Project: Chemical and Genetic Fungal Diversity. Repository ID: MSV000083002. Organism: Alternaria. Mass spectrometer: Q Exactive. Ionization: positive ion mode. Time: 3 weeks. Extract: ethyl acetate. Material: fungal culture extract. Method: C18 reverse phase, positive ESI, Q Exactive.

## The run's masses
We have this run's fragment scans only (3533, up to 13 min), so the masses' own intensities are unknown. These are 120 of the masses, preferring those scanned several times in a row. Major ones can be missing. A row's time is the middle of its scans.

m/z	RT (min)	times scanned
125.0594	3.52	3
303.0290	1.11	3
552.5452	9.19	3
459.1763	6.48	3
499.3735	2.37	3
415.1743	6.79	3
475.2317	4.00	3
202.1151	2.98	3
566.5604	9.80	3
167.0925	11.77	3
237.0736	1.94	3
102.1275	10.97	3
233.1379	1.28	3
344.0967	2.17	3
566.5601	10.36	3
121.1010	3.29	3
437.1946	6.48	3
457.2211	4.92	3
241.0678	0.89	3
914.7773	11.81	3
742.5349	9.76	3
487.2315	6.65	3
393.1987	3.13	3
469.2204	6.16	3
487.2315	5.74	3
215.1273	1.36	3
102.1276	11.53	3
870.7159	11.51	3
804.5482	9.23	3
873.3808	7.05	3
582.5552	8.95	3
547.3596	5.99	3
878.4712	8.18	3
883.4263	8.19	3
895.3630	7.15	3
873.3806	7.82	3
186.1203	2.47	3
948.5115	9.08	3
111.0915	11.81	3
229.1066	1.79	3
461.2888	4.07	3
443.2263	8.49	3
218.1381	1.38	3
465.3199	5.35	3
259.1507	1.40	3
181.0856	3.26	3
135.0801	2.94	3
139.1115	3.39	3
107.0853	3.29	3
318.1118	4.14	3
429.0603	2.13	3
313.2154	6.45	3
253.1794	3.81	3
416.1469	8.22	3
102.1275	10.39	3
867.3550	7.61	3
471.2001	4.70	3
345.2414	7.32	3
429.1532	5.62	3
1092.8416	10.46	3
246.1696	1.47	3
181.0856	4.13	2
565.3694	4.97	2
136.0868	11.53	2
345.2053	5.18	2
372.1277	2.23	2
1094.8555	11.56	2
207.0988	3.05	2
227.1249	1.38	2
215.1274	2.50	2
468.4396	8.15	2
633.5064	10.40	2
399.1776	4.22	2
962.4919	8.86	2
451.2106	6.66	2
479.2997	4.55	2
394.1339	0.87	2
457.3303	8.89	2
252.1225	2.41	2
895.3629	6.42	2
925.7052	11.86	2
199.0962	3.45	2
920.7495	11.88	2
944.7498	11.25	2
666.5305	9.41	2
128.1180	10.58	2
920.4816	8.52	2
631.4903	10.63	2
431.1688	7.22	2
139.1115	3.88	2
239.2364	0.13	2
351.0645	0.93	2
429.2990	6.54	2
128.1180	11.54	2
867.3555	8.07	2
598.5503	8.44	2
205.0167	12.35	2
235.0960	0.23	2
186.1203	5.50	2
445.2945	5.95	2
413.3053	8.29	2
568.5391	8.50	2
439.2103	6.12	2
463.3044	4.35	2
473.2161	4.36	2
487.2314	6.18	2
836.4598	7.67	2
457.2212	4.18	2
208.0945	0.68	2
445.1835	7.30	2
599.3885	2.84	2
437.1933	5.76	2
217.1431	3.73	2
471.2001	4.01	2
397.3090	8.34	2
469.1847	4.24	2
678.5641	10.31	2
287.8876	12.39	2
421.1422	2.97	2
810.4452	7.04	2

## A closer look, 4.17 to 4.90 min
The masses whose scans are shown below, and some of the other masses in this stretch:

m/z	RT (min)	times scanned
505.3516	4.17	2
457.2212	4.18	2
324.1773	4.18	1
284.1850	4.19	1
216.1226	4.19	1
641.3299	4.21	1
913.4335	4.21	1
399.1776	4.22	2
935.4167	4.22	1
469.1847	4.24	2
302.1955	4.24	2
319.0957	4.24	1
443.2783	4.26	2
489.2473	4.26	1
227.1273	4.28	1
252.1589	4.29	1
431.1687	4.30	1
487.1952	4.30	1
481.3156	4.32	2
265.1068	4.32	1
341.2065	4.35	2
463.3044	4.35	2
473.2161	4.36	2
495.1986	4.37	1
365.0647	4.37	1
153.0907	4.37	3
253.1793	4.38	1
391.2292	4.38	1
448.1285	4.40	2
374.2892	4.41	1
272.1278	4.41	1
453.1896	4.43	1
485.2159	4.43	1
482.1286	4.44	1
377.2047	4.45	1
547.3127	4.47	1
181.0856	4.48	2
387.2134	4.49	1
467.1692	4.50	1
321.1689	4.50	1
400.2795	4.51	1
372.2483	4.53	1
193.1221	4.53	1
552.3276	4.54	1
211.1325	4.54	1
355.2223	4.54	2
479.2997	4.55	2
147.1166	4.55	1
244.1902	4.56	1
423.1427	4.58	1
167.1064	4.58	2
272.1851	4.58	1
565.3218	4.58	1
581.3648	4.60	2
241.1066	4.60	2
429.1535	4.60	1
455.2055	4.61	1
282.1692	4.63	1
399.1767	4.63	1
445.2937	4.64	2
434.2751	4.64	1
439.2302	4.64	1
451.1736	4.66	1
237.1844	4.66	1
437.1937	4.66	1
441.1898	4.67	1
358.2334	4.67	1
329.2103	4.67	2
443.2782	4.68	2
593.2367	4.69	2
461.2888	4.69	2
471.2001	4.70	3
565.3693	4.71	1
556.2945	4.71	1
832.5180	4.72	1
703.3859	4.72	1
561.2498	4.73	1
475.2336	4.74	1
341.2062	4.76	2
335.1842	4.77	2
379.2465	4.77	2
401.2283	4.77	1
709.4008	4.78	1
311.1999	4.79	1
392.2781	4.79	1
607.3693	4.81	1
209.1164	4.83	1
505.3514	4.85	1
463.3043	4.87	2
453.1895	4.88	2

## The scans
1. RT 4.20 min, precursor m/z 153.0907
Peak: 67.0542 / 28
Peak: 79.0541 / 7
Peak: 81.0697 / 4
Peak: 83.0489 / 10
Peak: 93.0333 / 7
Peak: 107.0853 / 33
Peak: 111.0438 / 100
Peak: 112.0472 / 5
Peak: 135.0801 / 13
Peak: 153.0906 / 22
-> Composition C9H13O2+; not identified further. Confidence 0.99.
Annotated peaks:
m/z 67.0542 C5H7+
m/z 79.0541 C6H7+
m/z 81.0697 C6H9+
m/z 83.0489 C5H7O+
m/z 93.0333 C6H5O+
m/z 107.0853 C8H11+
m/z 111.0438 C6H7O2+
m/z 135.0801 C9H11O+
m/z 153.0906 C9H13O2+ (precursor)

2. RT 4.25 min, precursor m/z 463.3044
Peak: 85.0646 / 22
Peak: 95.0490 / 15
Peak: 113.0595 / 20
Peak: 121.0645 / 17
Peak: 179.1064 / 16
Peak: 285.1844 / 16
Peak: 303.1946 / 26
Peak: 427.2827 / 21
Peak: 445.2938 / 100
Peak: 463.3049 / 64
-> Composition C27H43O6+; not identified further. Confidence 1.00.
Annotated peaks:
m/z 85.0646 C5H9O+
m/z 95.0490 C6H7O+
m/z 113.0595 C6H9O2+
m/z 121.0645 C8H9O+
m/z 179.1064 C11H15O2+
m/z 285.1844 C19H25O2+
m/z 303.1946 C19H27O3+
m/z 427.2827 C27H39O4+
m/z 445.2938 C27H41O5+
m/z 463.3049 C27H43O6+ (precursor)

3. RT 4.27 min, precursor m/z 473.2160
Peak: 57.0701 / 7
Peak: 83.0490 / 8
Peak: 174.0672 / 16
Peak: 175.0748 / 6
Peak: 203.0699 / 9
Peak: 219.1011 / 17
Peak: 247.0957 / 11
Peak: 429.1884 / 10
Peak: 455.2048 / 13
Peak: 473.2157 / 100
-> Composition C26H33O8+; not identified further. Confidence 0.94.
Annotated peaks:
m/z 57.0701 C4H9+
m/z 83.0490 C5H7O+
m/z 174.0672 C11H10O2+•
m/z 175.0748 C11H11O2+
m/z 203.0699 C12H11O3+
m/z 219.1011 C13H15O3+
m/z 247.0957 C14H15O4+
m/z 455.2048 C26H31O7+
m/z 473.2157 C26H33O8+ (precursor)

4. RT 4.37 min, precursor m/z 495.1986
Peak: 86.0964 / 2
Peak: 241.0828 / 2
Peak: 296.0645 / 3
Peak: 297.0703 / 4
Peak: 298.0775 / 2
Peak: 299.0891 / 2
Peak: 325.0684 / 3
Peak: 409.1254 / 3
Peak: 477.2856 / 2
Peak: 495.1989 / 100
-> Small ions: 86.0964 C5H12N+.

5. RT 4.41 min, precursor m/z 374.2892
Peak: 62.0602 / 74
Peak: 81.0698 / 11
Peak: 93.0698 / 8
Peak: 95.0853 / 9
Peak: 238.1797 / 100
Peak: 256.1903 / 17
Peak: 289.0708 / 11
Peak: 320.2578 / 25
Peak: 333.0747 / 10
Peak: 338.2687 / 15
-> C20H40NO5+; most likely C20H39NO5 as [M+H]+. No structure assigned. Confidence 0.96. Likely class: Organonitrogen compounds.
Annotated peaks:
m/z 62.0602 C2H8NO+
m/z 81.0698 C6H9+
m/z 93.0698 C7H9+
m/z 95.0853 C7H11+
m/z 256.1903 C14H26NO3+
m/z 320.2578 C20H34NO2+
m/z 338.2687 C20H36NO3+

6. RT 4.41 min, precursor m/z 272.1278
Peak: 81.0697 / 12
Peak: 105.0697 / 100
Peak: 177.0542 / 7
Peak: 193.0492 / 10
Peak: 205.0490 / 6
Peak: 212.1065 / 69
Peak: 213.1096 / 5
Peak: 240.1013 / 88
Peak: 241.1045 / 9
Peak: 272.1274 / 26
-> C16H18NO3+; most likely C16H17NO3 as [M+H]+. No structure assigned. Confidence 0.79.
Annotated peaks:
m/z 81.0697 C6H9+
m/z 105.0697 C8H9+
m/z 177.0542 C10H9O3+
m/z 212.1065 C14H14NO+
m/z 240.1013 C15H14NO2+
m/z 272.1274 C16H18NO3+ (precursor)

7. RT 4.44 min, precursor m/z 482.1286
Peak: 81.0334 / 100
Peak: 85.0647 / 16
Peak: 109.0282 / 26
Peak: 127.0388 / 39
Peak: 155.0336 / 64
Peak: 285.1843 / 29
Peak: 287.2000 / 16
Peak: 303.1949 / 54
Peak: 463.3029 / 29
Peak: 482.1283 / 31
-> Ion formula probably C21H24NO12+. Confidence 0.53.
Candidates for C21H20O12 [M+NH4]+, with the chance of each:
O=C(OC1CC(O)(C(=O)O)CC(OC(=O)c2ccc(O)c(O)c2)C1O)c1ccc(O)c(O)c1, p=9%
O=C(OC1CC(O)(C(=O)O)CC(O)C1OC(=O)c1ccc(O)c(O)c1)c1ccc(O)c(O)c1, p=6%
other, p=85%
Annotated peaks:
m/z 81.0334 C5H5O+
m/z 85.0647 C5H9O+
m/z 109.0282 C6H5O2+
m/z 127.0388 C6H7O3+
m/z 155.0336 C7H7O4+
m/z 482.1283 C21H24NO12+ (precursor)

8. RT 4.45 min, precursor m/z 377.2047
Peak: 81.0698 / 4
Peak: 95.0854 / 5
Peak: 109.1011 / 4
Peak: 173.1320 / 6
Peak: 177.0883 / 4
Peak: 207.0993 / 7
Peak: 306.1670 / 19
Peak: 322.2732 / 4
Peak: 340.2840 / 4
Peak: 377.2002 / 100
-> Small ions: 173.1320 C13H17+, 109.1011 C8H13+, 95.0854 C7H11+, 81.0698 C6H9+.

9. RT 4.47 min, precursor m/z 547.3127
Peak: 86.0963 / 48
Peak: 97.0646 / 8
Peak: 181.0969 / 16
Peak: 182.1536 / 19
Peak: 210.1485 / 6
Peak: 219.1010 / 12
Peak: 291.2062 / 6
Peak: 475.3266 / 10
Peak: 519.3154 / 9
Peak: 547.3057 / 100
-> Small ions: 97.0646 C6H9O+, 86.0963 C5H12N+.

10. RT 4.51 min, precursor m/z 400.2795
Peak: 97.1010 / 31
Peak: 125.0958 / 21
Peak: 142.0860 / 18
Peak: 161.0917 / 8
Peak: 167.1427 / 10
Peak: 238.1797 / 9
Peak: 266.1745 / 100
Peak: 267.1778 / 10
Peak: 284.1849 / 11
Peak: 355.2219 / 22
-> Neutral losses: C2H7N to 355.2219. Formula candidates: C20H38N3O5+, score 0.52. The first would be C20H37N3O5 as [M+H]+. Assuming C20H38N3O5+: fragments: 355.2219 C18H31N2O5+, 284.1849 C15H26NO4+, 266.1745 C15H24NO3+, 238.1797 C14H24NO2+, 167.1427 C11H19O+, 161.0917 C6H13N2O3+, 142.0860 C7H12NO2+, 125.0958 C8H13O+, 97.1010 C7H13+.

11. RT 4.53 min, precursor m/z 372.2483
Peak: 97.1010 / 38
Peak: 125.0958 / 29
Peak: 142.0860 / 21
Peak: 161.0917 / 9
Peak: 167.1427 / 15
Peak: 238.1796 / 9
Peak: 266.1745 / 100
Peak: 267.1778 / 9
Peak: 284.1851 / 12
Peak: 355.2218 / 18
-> C18H34N3O5+; most likely C18H30N2O5 as [M+NH4]+. No structure assigned. Confidence 0.82.
Annotated peaks:
m/z 97.1010 C7H13+
m/z 125.0958 C8H13O+
m/z 142.0860 C7H12NO2+
m/z 161.0917 C6H13N2O3+
m/z 167.1427 C11H19O+
m/z 238.1796 C14H24NO2+
m/z 266.1745 C15H24NO3+
m/z 284.1851 C15H26NO4+
m/z 355.2218 C18H31N2O5+

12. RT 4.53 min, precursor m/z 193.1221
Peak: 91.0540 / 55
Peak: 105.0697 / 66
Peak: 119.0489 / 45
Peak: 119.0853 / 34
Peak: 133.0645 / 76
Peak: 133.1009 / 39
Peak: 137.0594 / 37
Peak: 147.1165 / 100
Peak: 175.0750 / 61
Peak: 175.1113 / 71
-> Composition C12H17O2+; not identified further. Confidence 1.00.
Annotated peaks:
m/z 91.0540 C7H7+
m/z 105.0697 C8H9+
m/z 119.0489 C8H7O+
m/z 119.0853 C9H11+
m/z 133.0645 C9H9O+
m/z 133.1009 C10H13+
m/z 137.0594 C8H9O2+
m/z 147.1165 C11H15+
m/z 175.1113 C12H15O+

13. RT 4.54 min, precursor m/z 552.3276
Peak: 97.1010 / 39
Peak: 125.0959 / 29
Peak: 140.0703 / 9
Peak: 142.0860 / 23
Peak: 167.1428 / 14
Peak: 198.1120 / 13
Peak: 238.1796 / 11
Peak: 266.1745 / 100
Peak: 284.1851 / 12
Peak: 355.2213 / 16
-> Small ions: 167.1428 C11H19O+, 142.0860 C7H12NO2+, 140.0703 C7H10NO2+, 125.0959 C8H13O+, 97.1010 C7H13+.

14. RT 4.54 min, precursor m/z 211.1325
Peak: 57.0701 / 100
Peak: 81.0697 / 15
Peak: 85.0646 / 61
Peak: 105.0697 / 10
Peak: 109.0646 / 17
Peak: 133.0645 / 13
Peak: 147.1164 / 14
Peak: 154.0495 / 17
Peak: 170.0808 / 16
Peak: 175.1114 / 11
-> Composition C12H19O3+; not identified further. Confidence 1.00.
Annotated peaks:
m/z 57.0701 C4H9+
m/z 81.0697 C6H9+
m/z 85.0646 C5H9O+
m/z 105.0697 C8H9+
m/z 109.0646 C7H9O+
m/z 133.0645 C9H9O+
m/z 147.1164 C11H15+
m/z 175.1114 C12H15O+

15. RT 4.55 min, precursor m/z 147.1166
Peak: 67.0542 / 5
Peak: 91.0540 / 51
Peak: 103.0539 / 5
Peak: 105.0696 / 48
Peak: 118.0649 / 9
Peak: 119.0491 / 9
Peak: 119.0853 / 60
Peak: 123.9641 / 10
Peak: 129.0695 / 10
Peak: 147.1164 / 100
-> Composition C11H15+; not identified further. Confidence 1.00.
Annotated peaks:
m/z 67.0542 C5H7+
m/z 91.0540 C7H7+
m/z 103.0539 C8H7+
m/z 105.0696 C8H9+
m/z 119.0853 C9H11+
m/z 147.1164 C11H15+ (precursor)

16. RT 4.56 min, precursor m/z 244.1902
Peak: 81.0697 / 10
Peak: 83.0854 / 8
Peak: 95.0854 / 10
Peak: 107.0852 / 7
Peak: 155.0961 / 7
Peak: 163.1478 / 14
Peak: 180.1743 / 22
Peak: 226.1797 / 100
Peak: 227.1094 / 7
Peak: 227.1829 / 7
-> C13H26NO3+; most likely C13H25NO3 as [M+H]+. No structure assigned. Confidence 0.96.
Candidates for C13H25NO3 [M+H]+, with the chance of each:
13-amino-13-oxotridecanoic acid, NC(=O)CCCCCCCCCCCC(=O)O (in silico), p=21%
other, p=79%
Annotated peaks:
m/z 81.0697 C6H9+
m/z 83.0854 C6H11+
m/z 95.0854 C7H11+
m/z 107.0852 C8H11+
m/z 163.1478 C12H19+
m/z 180.1743 C12H22N+
m/z 226.1797 C13H24NO2+

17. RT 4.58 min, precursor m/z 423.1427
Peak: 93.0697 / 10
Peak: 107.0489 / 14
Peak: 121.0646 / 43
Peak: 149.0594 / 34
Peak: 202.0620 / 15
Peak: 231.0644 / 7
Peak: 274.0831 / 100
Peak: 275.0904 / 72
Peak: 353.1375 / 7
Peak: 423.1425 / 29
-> Precursor ion composition C24H23O7+; no structure assigned.
Annotated peaks:
m/z 93.0697 C7H9+
m/z 107.0489 C7H7O+
m/z 121.0646 C8H9O+
m/z 149.0594 C9H9O2+
m/z 202.0620 C12H10O3+•
m/z 231.0644 C13H11O4+
m/z 274.0831 C15H14O5+•
m/z 275.0904 C15H15O5+
m/z 353.1375 C21H21O5+
m/z 423.1425 C24H23O7+ (precursor)

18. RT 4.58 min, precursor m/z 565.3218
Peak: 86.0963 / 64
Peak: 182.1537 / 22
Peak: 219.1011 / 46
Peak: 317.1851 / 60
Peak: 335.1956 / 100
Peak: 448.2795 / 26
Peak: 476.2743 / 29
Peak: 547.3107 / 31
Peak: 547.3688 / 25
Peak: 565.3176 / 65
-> C28H45N4O8+; most likely C28H44N4O8 as [M+H]+. No structure assigned. Confidence 0.77.
Annotated peaks:
m/z 86.0963 C5H12N+
m/z 182.1537 C11H20NO+
m/z 219.1011 C13H15O3+
m/z 317.1851 C18H25N2O3+
m/z 335.1956 C18H27N2O4+
m/z 448.2795 C24H38N3O5+
m/z 476.2743 C25H38N3O6+
m/z 547.3107 C28H43N4O7+
m/z 565.3176 C28H45N4O8+ (precursor)

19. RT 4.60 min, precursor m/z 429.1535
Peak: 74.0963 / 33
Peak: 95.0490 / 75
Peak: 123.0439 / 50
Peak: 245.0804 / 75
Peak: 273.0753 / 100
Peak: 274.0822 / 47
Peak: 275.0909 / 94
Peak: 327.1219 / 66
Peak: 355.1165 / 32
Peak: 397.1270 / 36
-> Composition C23H25O8+; not identified further. Confidence 0.99.
Annotated peaks:
m/z 95.0490 C6H7O+
m/z 123.0439 C7H7O2+
m/z 245.0804 C14H13O4+
m/z 273.0753 C15H13O5+
m/z 274.0822 C15H14O5+•
m/z 275.0909 C15H15O5+
m/z 327.1219 C19H19O5+
m/z 355.1165 C20H19O6+
m/z 397.1270 C22H21O7+

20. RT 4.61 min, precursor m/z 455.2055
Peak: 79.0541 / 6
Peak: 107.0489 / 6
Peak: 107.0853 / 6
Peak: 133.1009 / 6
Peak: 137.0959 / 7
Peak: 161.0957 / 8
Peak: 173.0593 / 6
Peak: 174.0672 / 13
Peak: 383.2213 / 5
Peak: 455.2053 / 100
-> Composition C26H31O7+; not identified further. Confidence 0.98.
Annotated peaks:
m/z 79.0541 C6H7+
m/z 107.0489 C7H7O+
m/z 107.0853 C8H11+
m/z 133.1009 C10H13+
m/z 137.0959 C9H13O+
m/z 161.0957 C11H13O+
m/z 173.0593 C11H9O2+
m/z 174.0672 C11H10O2+•
m/z 383.2213 C24H31O4+
m/z 455.2053 C26H31O7+ (precursor)

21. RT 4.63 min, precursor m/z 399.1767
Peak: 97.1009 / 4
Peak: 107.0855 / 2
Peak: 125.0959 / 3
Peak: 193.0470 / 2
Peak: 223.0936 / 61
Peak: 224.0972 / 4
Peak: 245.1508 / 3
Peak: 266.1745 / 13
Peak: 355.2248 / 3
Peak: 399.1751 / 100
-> Ion formula probably C21H28NaO6+. Confidence 0.85.
Annotated peaks:
m/z 97.1009 C7H13+
m/z 125.0959 C8H13O+
m/z 223.0936 C10H16NaO4+
m/z 245.1508 C14H22NaO2+
m/z 399.1751 C21H28NaO6+ (precursor)

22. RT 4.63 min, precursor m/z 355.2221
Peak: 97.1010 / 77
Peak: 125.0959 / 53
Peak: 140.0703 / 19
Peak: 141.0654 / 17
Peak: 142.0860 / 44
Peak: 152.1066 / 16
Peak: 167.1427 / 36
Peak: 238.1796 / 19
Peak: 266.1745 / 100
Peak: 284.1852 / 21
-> Appears at about the same time as scan 11, and the two masses fit one molecule, C18H30N2O5, as [M+NH4]+ there and [M+H]+ here. That would make the ion C18H31N2O5+.
Candidates for C18H30N2O5 [M+H]+, with the chance of each:
CCC(C)C1OC(=O)C(C)NC(=O)CN(C)C(=O)C(C)(C)C(=O)C1C, p=20%
other, p=80%
Annotated peaks:
m/z 97.1010 C7H13+
m/z 125.0959 C8H13O+
m/z 140.0703 C7H10NO2+
m/z 141.0654 C6H9N2O2+
m/z 142.0860 C7H12NO2+
m/z 152.1066 C9H14NO+
m/z 167.1427 C11H19O+
m/z 238.1796 C14H24NO2+
m/z 266.1745 C15H24NO3+
m/z 284.1852 C15H26NO4+

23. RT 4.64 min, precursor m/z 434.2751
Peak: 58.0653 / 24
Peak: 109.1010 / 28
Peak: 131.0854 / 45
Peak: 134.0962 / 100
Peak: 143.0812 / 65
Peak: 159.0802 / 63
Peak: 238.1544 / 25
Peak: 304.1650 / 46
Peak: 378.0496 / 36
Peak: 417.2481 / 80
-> C22H36N5O4+; most likely C22H32N4O4 as [M+NH4]+. No structure assigned. Confidence 0.93.
Annotated peaks:
m/z 58.0653 C3H8N+
m/z 109.1010 C8H13+
m/z 131.0854 C10H11+
m/z 134.0962 C9H12N+
m/z 143.0812 C6H11N2O2+
m/z 159.0802 C11H11O+
m/z 238.1544 C12H20N3O2+
m/z 304.1650 C16H22N3O3+
m/z 417.2481 C22H33N4O4+

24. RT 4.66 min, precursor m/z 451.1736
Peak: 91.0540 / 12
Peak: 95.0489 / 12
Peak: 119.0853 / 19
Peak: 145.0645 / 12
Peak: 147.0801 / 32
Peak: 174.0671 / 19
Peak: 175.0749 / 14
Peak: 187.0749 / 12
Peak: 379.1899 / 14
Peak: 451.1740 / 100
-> Ion formula probably C26H27O7+. Confidence 0.65.
Annotated peaks:
m/z 91.0540 C7H7+
m/z 95.0489 C6H7O+
m/z 119.0853 C9H11+
m/z 145.0645 C10H9O+
m/z 147.0801 C10H11O+
m/z 174.0671 C11H10O2+•
m/z 175.0749 C11H11O2+
m/z 187.0749 C12H11O2+
m/z 379.1899 C24H27O4+
m/z 451.1740 C26H27O7+ (precursor)

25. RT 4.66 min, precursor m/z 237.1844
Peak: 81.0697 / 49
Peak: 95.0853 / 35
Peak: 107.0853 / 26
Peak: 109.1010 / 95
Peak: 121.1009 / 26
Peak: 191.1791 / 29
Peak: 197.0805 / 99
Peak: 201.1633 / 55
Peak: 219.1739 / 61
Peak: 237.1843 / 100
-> Composition C15H25O2+; not identified further. Confidence 1.00.
Annotated peaks:
m/z 81.0697 C6H9+
m/z 95.0853 C7H11+
m/z 107.0853 C8H11+
m/z 109.1010 C8H13+
m/z 191.1791 C14H23+
m/z 201.1633 C15H21+
m/z 219.1739 C15H23O+
m/z 237.1843 C15H25O2+ (precursor)

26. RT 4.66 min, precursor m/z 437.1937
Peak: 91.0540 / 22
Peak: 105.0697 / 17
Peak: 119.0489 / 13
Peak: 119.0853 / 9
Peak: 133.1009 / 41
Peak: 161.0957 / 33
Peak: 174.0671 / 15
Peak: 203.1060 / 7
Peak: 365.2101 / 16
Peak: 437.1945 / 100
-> Small ions: 133.1009 C10H13+, 119.0853 C9H11+, 105.0697 C8H9+, 91.0540 C7H7+. Formula candidates: C18H33N2O8S+, score 0.47; C26H29O6+, score 0.42.

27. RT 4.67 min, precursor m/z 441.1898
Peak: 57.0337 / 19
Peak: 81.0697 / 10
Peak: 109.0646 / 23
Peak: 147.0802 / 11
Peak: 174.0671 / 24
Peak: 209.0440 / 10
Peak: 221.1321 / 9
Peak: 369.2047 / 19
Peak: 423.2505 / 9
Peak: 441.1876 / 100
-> Ion formula probably C25H29O7+. Confidence 0.78.
Annotated peaks:
m/z 57.0337 C3H5O+
m/z 81.0697 C6H9+
m/z 109.0646 C7H9O+
m/z 147.0802 C10H11O+
m/z 174.0671 C11H10O2+•
m/z 209.0440 C10H9O5+
m/z 221.1321 C17H17+
m/z 369.2047 C23H29O4+
m/z 441.1876 C25H29O7+ (precursor)

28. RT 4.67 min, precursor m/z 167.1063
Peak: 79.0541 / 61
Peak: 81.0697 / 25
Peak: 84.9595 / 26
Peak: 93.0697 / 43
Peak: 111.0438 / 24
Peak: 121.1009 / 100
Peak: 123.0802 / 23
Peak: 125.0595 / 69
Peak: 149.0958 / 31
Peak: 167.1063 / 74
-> Composition C10H15O2+; not identified further. Confidence 1.00.
Annotated peaks:
m/z 79.0541 C6H7+
m/z 81.0697 C6H9+
m/z 93.0697 C7H9+
m/z 111.0438 C6H7O2+
m/z 123.0802 C8H11O+
m/z 125.0595 C7H9O2+
m/z 149.0958 C10H13O+
m/z 167.1063 C10H15O2+ (precursor)

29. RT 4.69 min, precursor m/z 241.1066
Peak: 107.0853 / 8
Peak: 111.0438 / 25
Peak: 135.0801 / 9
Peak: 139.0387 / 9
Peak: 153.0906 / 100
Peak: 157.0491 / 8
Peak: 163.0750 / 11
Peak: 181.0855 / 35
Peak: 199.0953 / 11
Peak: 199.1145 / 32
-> C12H17O5+; most likely C12H16O5 as [M+H]+. No structure assigned. Confidence 0.90.
Annotated peaks:
m/z 107.0853 C8H11+
m/z 111.0438 C6H7O2+
m/z 135.0801 C9H11O+
m/z 139.0387 C7H7O3+
m/z 153.0906 C9H13O2+
m/z 157.0491 C7H9O4+
m/z 163.0750 C10H11O2+
m/z 181.0855 C10H13O3+
m/z 199.0953 C10H15O4+

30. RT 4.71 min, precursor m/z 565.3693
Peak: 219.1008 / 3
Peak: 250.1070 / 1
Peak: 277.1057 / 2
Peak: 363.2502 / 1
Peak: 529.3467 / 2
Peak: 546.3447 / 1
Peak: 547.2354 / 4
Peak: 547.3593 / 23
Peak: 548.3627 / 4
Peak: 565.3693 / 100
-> C30H54NaO8+; most likely C30H54O8 as [M+Na]+. No structure assigned. Confidence 0.82.
Annotated peaks:
m/z 219.1008 C13H15O3+
m/z 277.1057 C15H17O5+
m/z 363.2502 C20H36NaO4+
m/z 547.3593 C30H52NaO7+
m/z 565.3693 C30H54NaO8+ (precursor)

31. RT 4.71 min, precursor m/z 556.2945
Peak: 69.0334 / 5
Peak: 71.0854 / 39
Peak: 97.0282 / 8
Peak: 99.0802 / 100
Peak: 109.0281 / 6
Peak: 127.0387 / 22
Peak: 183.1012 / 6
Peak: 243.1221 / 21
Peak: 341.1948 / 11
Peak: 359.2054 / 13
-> C24H46NO13+; most likely C24H42O13 as [M+NH4]+. No structure assigned. Confidence 1.00.
Candidates for C24H42O13 [M+NH4]+, with the chance of each:
CCC(C)CC(=O)OC1C(CO)OC(OC2(CO)OC(CO)C(O)C2O)C(OC(=O)CC(C)CC)C1O, p=8%
CCCCCC(=O)OC1C(O)OC(COC2OC(CO)C(OC(=O)CCCCC)C(O)C2O)C(O)C1O, p=4%
CCCCCC(=O)OCC1OC(OC2OC(COC(=O)CCCCC)C(O)C(O)C2O)C(O)C(O)C1O, p=4%
CCCCCC(=O)OC1C(O)C(O)OC(COC2OC(CO)C(O)C(OC(=O)CCCCC)C2O)C1O, p=3%
other, p=81%
Annotated peaks:
m/z 69.0334 C4H5O+
m/z 71.0854 C5H11+
m/z 97.0282 C5H5O2+
m/z 99.0802 C6H11O+
m/z 109.0281 C6H5O2+
m/z 127.0387 C6H7O3+
m/z 183.1012 C10H15O3+
m/z 243.1221 C12H19O5+
m/z 359.2054 C18H31O7+

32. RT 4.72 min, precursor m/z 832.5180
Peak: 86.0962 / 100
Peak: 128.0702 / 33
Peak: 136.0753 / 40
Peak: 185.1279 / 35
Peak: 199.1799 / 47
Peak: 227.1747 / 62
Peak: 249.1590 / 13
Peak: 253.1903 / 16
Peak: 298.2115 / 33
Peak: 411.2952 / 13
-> Ion formula probably C42H70N7O10+. Confidence 0.56.
Annotated peaks:
m/z 86.0962 C5H12N+
m/z 128.0702 C6H10NO2+
m/z 136.0753 C8H10NO+
m/z 185.1279 C9H17N2O2+
m/z 199.1799 C11H23N2O+
m/z 227.1747 C12H23N2O2+
m/z 249.1590 C14H21N2O2+
m/z 253.1903 C14H25N2O2+
m/z 298.2115 C15H28N3O3+

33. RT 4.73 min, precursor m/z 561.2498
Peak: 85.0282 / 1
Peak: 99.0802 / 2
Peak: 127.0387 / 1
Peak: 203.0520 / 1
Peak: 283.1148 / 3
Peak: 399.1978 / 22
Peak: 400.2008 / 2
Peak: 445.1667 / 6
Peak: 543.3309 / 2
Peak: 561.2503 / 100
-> Comes out with scan 31, and the two masses fit one molecule, C24H42O13, as [M+NH4]+ there and [M+Na]+ here. So this ion is probably C24H42NaO13+.
Candidates for C24H42O13 [M+Na]+, with the chance of each:
CCC(C)CC(=O)OC1C(CO)OC(OC2(CO)OC(CO)C(O)C2O)C(OC(=O)CC(C)CC)C1O, p=9%
CCCCCC(=O)OC(C(=O)CCCCC)C1(OC2OC(CO)C(O)C(O)C2O)OC(CO)C(O)C1O, p=4%
other, p=87%
Annotated peaks:
m/z 85.0282 C4H5O2+
m/z 99.0802 C6H11O+
m/z 127.0387 C6H7O3+
m/z 203.0520 C6H12NaO6+
m/z 283.1148 C12H20NaO6+
m/z 399.1978 C18H32NaO8+
m/z 445.1667 C18H30NaO11+
m/z 561.2503 C24H42NaO13+ (precursor)

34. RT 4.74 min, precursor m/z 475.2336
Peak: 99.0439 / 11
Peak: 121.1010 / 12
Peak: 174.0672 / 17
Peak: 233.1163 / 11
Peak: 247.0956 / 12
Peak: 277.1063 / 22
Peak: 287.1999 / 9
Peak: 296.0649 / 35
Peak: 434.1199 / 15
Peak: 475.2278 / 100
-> Small ions: 99.0439 C5H7O2+.

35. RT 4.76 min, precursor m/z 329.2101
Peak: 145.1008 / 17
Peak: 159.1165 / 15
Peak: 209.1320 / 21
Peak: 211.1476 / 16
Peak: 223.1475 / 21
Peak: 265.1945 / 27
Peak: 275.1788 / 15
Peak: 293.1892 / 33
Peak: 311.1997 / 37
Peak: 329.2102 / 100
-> Composition C21H29O3+; not identified further. Confidence 1.00.
Annotated peaks:
m/z 145.1008 C11H13+
m/z 159.1165 C12H15+
m/z 209.1320 C16H17+
m/z 211.1476 C16H19+
m/z 223.1475 C17H19+
m/z 265.1945 C20H25+
m/z 275.1788 C21H23+
m/z 293.1892 C21H25O+
m/z 311.1997 C21H27O2+
m/z 329.2102 C21H29O3+ (precursor)

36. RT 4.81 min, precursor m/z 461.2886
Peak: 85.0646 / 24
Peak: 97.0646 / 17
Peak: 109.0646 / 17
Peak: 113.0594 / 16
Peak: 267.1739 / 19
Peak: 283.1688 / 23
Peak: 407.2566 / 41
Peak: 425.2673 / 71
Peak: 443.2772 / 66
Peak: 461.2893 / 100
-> Composition C27H41O6+; not identified further. Confidence 1.00.
Annotated peaks:
m/z 85.0646 C5H9O+
m/z 97.0646 C6H9O+
m/z 109.0646 C7H9O+
m/z 113.0594 C6H9O2+
m/z 267.1739 C19H23O+
m/z 283.1688 C19H23O2+
m/z 407.2566 C27H35O3+
m/z 425.2673 C27H37O4+
m/z 443.2772 C27H39O5+
m/z 461.2893 C27H41O6+ (precursor)

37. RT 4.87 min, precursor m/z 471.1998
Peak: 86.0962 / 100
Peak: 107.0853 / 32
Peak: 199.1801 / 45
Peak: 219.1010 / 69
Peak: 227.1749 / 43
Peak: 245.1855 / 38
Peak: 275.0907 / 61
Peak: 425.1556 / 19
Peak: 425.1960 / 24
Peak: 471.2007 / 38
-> Small ions: 107.0853 C8H11+, 86.0962 C5H12N+.

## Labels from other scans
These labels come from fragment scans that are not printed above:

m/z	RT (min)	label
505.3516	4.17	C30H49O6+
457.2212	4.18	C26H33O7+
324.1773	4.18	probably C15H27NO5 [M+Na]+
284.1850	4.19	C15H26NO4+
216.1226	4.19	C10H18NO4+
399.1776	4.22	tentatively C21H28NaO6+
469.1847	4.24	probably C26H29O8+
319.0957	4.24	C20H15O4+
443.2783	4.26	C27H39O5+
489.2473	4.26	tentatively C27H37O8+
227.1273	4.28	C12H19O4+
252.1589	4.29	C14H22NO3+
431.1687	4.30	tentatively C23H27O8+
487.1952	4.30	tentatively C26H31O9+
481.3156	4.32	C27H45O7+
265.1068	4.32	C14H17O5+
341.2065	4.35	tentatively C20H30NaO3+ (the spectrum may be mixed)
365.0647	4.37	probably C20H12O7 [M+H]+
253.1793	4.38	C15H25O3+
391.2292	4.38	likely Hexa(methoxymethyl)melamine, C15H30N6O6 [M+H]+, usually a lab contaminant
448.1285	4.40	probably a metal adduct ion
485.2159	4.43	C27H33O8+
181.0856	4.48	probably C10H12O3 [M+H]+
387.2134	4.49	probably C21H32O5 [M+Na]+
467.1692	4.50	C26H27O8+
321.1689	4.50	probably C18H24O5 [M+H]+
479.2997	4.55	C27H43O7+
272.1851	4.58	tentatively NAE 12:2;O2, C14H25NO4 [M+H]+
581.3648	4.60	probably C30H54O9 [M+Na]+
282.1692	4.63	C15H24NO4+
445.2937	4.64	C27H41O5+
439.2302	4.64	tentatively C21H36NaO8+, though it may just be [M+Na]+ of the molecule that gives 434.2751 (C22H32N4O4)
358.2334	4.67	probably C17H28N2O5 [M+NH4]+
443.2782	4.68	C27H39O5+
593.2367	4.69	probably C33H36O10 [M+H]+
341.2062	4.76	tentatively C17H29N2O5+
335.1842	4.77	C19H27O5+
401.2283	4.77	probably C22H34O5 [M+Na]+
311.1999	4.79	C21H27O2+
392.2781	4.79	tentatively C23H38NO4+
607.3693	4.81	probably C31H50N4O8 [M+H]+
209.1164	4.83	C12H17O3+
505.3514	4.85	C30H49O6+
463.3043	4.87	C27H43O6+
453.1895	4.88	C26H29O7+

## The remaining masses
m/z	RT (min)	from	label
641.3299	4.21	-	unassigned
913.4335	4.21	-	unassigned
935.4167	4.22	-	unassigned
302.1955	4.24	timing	probably [M+H]+ of the molecule that gives 324.1773 (C15H27NO5)
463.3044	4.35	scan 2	C27H43O6+
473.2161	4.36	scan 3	C26H33O8+
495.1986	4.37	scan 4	unassigned
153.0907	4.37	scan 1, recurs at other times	C9H13O2+ (perhaps background, or a peak's tail)
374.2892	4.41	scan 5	probably C20H39NO5 [M+H]+
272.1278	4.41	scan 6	probably C16H17NO3 [M+H]+
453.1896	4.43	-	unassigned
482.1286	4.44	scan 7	tentatively C21H24NO12+
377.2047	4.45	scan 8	unassigned
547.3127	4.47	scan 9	unassigned
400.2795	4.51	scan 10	unassigned
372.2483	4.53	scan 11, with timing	probably [M+NH4]+ of the molecule that gives 355.2223 (C18H30N2O5)
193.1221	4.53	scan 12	C12H17O2+
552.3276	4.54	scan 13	unassigned
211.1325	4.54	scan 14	C12H19O3+
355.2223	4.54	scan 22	probably C18H30N2O5 [M+H]+
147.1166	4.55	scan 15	C11H15+
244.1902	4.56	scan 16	probably C13H25NO3 [M+H]+
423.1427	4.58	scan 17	C24H23O7+
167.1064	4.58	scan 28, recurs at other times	C10H15O2+ (perhaps background, or a peak's tail)
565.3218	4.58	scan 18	probably C28H44N4O8 [M+H]+
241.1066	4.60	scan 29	probably C12H16O5 [M+H]+
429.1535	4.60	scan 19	C23H25O8+
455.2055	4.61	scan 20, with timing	C26H31O7+, though it may just be [M+K]+ of the molecule that gives 434.2751 (C22H32N4O4)
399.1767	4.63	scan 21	tentatively C21H28NaO6+
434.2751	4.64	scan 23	probably C22H32N4O4 [M+NH4]+
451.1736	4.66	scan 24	tentatively C26H27O7+
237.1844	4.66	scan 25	C15H25O2+
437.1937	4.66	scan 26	unassigned
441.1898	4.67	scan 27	tentatively C25H29O7+
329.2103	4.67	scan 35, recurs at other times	C21H29O3+ (perhaps background, or a peak's tail)
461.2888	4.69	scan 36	C27H41O6+
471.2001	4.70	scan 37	unassigned
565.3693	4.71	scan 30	probably C30H54O8 [M+Na]+
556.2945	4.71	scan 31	probably C24H42O13 [M+NH4]+
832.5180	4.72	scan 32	tentatively C42H70N7O10+
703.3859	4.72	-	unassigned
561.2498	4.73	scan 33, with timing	probably [M+Na]+ of the molecule that gives 556.2945 (C24H42O13)
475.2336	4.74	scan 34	unassigned
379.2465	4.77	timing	probably [M+H]+ of the molecule that gives 401.2283 (C22H34O5)
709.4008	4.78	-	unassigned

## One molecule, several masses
- At 4.18 min, 2 masses probably come from one molecule, C15H27NO5: 324.1773 [M+Na]+ and 302.1955 [M+H]+.
- At 4.54 min, 2 masses probably come from one molecule, C18H30N2O5: 355.2223 [M+H]+ and 372.2483 [M+NH4]+.
- At 4.71 min, 2 masses probably come from one molecule, C24H42O13: 556.2945 [M+NH4]+ and 561.2498 [M+Na]+.
- At 4.77 min, 2 masses probably come from one molecule, C22H34O5: 401.2283 [M+Na]+ and 379.2465 [M+H]+.